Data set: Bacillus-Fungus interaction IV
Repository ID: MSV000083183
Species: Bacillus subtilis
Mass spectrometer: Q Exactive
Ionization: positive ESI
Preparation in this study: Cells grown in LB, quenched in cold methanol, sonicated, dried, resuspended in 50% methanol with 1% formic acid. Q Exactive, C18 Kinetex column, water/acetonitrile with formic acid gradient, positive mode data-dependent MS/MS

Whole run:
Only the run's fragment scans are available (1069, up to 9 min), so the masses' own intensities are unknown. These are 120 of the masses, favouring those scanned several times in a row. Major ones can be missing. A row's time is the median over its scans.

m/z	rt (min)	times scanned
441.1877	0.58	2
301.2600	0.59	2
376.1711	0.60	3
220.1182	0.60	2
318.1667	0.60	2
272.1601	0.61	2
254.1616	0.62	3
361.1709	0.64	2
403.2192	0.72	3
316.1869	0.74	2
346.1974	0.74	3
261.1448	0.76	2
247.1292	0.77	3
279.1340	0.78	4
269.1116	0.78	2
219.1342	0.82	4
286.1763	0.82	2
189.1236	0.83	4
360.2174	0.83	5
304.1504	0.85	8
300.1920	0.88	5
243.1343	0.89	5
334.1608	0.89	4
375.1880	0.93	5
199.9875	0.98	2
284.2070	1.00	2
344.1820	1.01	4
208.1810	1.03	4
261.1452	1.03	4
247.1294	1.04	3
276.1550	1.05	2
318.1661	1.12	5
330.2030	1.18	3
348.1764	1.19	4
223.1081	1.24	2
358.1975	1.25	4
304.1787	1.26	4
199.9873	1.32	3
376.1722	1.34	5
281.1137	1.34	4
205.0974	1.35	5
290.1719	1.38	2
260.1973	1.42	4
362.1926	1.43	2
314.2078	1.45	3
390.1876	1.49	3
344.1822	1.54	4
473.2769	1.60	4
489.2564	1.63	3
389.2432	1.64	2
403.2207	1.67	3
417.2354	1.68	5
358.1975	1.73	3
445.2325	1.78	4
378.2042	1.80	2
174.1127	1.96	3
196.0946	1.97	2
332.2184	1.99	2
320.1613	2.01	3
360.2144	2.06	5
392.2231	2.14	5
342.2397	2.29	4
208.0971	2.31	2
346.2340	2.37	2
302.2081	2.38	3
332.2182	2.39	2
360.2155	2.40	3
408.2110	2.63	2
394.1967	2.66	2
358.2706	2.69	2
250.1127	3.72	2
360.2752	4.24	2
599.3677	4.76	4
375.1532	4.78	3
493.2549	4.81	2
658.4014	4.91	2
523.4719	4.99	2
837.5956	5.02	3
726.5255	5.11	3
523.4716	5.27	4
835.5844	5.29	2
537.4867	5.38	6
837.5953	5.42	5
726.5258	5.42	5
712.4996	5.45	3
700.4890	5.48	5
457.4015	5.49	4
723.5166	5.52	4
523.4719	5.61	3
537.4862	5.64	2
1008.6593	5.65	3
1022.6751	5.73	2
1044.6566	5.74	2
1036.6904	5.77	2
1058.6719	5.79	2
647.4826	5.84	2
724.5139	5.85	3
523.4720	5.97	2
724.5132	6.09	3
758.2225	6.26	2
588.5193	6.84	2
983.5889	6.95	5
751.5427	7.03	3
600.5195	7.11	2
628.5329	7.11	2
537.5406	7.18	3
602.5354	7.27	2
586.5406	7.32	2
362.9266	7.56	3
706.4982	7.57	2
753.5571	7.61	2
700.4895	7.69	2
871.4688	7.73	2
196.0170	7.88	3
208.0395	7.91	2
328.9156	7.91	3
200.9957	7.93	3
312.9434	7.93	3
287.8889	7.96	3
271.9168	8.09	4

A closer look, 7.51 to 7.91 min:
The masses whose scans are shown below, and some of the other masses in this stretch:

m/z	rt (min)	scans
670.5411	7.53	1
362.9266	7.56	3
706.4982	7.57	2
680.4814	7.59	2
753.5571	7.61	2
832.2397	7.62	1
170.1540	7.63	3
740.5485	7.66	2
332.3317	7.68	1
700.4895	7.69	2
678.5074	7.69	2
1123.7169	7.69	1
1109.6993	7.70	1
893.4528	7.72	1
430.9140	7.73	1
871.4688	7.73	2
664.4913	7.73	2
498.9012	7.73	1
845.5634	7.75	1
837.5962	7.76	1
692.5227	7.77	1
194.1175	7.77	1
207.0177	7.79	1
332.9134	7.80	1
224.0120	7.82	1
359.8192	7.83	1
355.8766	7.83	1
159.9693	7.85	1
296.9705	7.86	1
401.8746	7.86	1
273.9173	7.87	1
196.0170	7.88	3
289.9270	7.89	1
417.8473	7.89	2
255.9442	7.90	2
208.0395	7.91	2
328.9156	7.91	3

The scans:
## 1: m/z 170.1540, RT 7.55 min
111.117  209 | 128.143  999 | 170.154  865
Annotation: C10H20NO+; most likely C10H19NO as [M+H]+. No structure assigned.
Annotated peaks: 111.117 C8H15+ (C2H5NO lost); 128.143 C8H18N+ (C2H2O lost); 170.154 precursor

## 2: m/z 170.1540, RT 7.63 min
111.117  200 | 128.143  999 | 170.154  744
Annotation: C10H20NO+; most likely C10H19NO as [M+H]+. No structure assigned.
Annotated peaks: 111.117 C8H15+ (C2H5NO lost); 128.143 C8H18N+ (C2H2O lost); 170.154 precursor

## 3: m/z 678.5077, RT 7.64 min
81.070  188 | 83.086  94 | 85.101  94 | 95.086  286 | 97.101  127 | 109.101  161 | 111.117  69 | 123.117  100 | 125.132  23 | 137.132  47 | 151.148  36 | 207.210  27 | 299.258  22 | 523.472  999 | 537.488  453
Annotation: phosphatidylethanolamine; PE 31:0; C36H72NO8P; [M+H]+.
Annotated peaks: 81.070 C6H9+; 83.086 C6H11+; 85.101 C6H13+; 95.086 C7H11+; 97.101 C7H13+; 109.101 C8H13+; 111.117 C8H15+; 123.117 C9H15+; 137.132 C10H17+; 523.472 C33H63O4+ (C3H10NO4P lost); 537.488 C34H65O4+ (C2H8NO4P lost)

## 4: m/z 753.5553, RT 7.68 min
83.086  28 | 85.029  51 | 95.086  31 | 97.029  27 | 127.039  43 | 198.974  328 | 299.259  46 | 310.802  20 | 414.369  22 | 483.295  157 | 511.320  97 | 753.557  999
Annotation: By mass alone: 127.039 C6H7O3+, 97.029 C5H5O2+, 95.086 C7H11+, 85.029 C4H5O2+, 83.086 C6H11+. Formula: undetermined. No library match.

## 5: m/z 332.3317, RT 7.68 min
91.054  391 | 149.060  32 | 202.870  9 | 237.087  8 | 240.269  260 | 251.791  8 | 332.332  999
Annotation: Ion formula C23H42N+; adduct and structure open. Class: Benzene and substituted derivatives.
Annotated peaks: 91.054 C7H7+; 240.269 C16H34N+ (C7H8 lost); 332.332 precursor

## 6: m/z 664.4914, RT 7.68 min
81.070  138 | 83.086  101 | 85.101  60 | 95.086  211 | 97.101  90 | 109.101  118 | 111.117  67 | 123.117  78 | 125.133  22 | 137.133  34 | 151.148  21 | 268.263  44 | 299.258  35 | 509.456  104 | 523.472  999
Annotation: PE 30:0, C35H70NO8P, [M+H]+; phosphatidylethanolamine by its class-specific fragments.
Annotated peaks: 81.070 C6H9+; 83.086 C6H11+; 85.101 C6H13+; 95.086 C7H11+; 97.101 C7H13+; 109.101 C8H13+; 111.117 C8H15+; 123.117 C9H15+; 268.263 C17H34NO+; 509.456 C32H61O4+ (C3H10NO4P lost); 523.472 C33H63O4+ (C2H8NO4P lost)

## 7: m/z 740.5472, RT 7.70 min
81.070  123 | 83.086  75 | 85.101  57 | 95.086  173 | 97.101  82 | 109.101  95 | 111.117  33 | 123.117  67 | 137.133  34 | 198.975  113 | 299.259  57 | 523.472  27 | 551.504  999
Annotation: Fragments are those of a phosphatidylglycerol (or its isomer BMP). Mass fits PG 32:0, C38H75O10P, as [M+NH4]+.
Annotated peaks: 81.070 C6H9+; 83.086 C6H11+; 85.101 C6H13+; 95.086 C7H11+; 97.101 C7H13+; 109.101 C8H13+; 123.117 C9H15+; 299.259 C18H35O3+; 551.504 C35H67O4+

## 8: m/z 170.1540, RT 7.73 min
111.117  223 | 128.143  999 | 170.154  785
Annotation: C10H20NO+; most likely C10H19NO as [M+H]+. No structure assigned.
Annotated peaks: 111.117 C8H15+ (C2H5NO lost); 128.143 C8H18N+ (C2H2O lost); 170.154 precursor

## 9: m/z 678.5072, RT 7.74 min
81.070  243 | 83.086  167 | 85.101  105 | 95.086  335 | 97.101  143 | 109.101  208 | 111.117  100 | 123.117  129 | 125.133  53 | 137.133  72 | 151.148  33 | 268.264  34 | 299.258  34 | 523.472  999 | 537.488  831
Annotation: PE 31:0, C36H72NO8P, [M+H]+; phosphatidylethanolamine by its class-specific fragments.
Annotated peaks: 81.070 C6H9+; 83.086 C6H11+; 85.101 C6H13+; 95.086 C7H11+; 97.101 C7H13+; 109.101 C8H13+; 111.117 C8H15+; 123.117 C9H15+; 125.133 C9H17+; 137.133 C10H17+; 523.472 C33H63O4+ (C3H10NO4P lost); 537.488 C34H65O4+ (C2H8NO4P lost)

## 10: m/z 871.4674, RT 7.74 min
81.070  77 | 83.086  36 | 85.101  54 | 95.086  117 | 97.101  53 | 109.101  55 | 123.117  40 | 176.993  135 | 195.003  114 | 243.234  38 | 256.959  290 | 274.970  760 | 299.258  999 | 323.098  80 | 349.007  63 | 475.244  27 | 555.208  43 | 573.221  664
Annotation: By mass alone: 109.101 C8H13+, 97.101 C7H13+, 95.086 C7H11+, 85.101 C6H13+, 81.070 C6H9+. Formula: undetermined. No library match.

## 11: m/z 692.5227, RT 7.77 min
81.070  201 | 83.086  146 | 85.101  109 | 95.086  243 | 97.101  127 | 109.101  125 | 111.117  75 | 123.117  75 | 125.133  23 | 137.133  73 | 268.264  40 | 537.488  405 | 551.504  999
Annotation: Level 3: PE 32:0 | C37H74NO8P | [M+H]+.
Annotated peaks: 81.070 C6H9+; 83.086 C6H11+; 85.101 C6H13+; 95.086 C7H11+; 97.101 C7H13+; 109.101 C8H13+; 111.117 C8H15+; 123.117 C9H15+; 137.133 C10H17+; 268.264 C17H34NO+; 537.488 C34H65O4+ (C3H10NO4P lost); 551.504 C35H67O4+ (C2H8NO4P lost)

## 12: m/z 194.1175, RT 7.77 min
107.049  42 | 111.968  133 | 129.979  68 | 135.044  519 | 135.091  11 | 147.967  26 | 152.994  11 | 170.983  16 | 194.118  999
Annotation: Ion formula C11H16NO2+; adduct and structure open.
Annotated peaks: 107.049 C7H7O+ (C4H9NO lost); 135.044 C8H7O2+ (C3H9N lost); 194.118 precursor
Candidates for C11H16NO2 [M]+, with the chance of each: (4-carboxyphenyl)methyl-trimethylazanium, C[N+](C)(C)Cc1ccc(C(=O)O)cc1, p=37%; other, p=63%

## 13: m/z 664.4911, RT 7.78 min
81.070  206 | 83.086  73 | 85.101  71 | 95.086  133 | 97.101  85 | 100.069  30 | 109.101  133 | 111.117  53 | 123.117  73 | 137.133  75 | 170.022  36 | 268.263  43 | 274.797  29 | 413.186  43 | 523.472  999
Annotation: Level 3: PE 30:0 | C35H70NO8P | [M+H]+. Sum composition; the individual chains are not resolved.
Annotated peaks: 81.070 C6H9+; 83.086 C6H11+; 85.101 C6H13+; 95.086 C7H11+; 97.101 C7H13+; 109.101 C8H13+; 111.117 C8H15+; 123.117 C9H15+; 137.133 C10H17+; 268.263 C17H34NO+; 523.472 C33H63O4+ (C2H8NO4P lost)

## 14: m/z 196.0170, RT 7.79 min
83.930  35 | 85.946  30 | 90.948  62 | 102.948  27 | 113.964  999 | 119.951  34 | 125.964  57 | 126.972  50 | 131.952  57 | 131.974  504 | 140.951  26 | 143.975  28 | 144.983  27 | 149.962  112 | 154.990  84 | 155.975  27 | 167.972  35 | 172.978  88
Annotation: Reads as inorganic or metal-containing ion.

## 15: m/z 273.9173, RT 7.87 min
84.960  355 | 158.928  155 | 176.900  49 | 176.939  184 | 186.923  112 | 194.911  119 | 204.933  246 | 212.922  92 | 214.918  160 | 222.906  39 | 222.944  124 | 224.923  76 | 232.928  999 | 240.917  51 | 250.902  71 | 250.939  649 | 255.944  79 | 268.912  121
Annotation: Reads as inorganic or metal-containing ion.

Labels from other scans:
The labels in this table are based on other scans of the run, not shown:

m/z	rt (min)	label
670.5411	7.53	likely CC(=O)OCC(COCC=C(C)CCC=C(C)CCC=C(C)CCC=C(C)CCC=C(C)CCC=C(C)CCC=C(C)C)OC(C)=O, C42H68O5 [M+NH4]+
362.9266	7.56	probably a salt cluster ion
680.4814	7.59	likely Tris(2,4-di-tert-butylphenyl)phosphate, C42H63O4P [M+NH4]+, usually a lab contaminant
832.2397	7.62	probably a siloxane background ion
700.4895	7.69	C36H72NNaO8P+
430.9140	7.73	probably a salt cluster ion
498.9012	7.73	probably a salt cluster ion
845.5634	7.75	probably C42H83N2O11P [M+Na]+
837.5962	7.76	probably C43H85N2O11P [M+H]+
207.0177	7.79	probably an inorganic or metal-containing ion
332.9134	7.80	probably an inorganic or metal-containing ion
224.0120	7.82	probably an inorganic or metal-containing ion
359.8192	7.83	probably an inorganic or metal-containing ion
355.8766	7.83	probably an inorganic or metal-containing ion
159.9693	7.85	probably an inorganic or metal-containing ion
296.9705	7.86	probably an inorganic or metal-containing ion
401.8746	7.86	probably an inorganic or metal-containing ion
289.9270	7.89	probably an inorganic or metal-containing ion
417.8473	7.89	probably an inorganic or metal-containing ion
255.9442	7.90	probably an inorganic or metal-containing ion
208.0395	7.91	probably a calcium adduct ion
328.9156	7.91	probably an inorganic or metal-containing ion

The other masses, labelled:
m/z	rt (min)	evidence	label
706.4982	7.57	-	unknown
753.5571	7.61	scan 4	unknown
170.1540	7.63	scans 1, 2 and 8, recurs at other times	probably C10H19NO [M+H]+ (perhaps background, or a peak's tail)
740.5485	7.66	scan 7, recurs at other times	PG 32:0 or its isomer BMP, C38H75O10P [M+NH4]+ (perhaps background, or a peak's tail)
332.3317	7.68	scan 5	C23H42N+
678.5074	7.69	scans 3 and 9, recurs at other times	PE 31:0, C36H72NO8P [M+H]+ (perhaps background, or a peak's tail)
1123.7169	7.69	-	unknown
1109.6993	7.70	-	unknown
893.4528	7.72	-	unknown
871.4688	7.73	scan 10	unknown
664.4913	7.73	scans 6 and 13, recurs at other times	PE 30:0, C35H70NO8P [M+H]+ (perhaps background, or a peak's tail)
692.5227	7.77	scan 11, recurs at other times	PE 32:0, C37H74NO8P [M+H]+ (perhaps background, or a peak's tail)
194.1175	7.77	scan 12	C11H16NO2+
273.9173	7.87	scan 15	probably an inorganic or metal-containing ion
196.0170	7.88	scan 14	probably an inorganic or metal-containing ion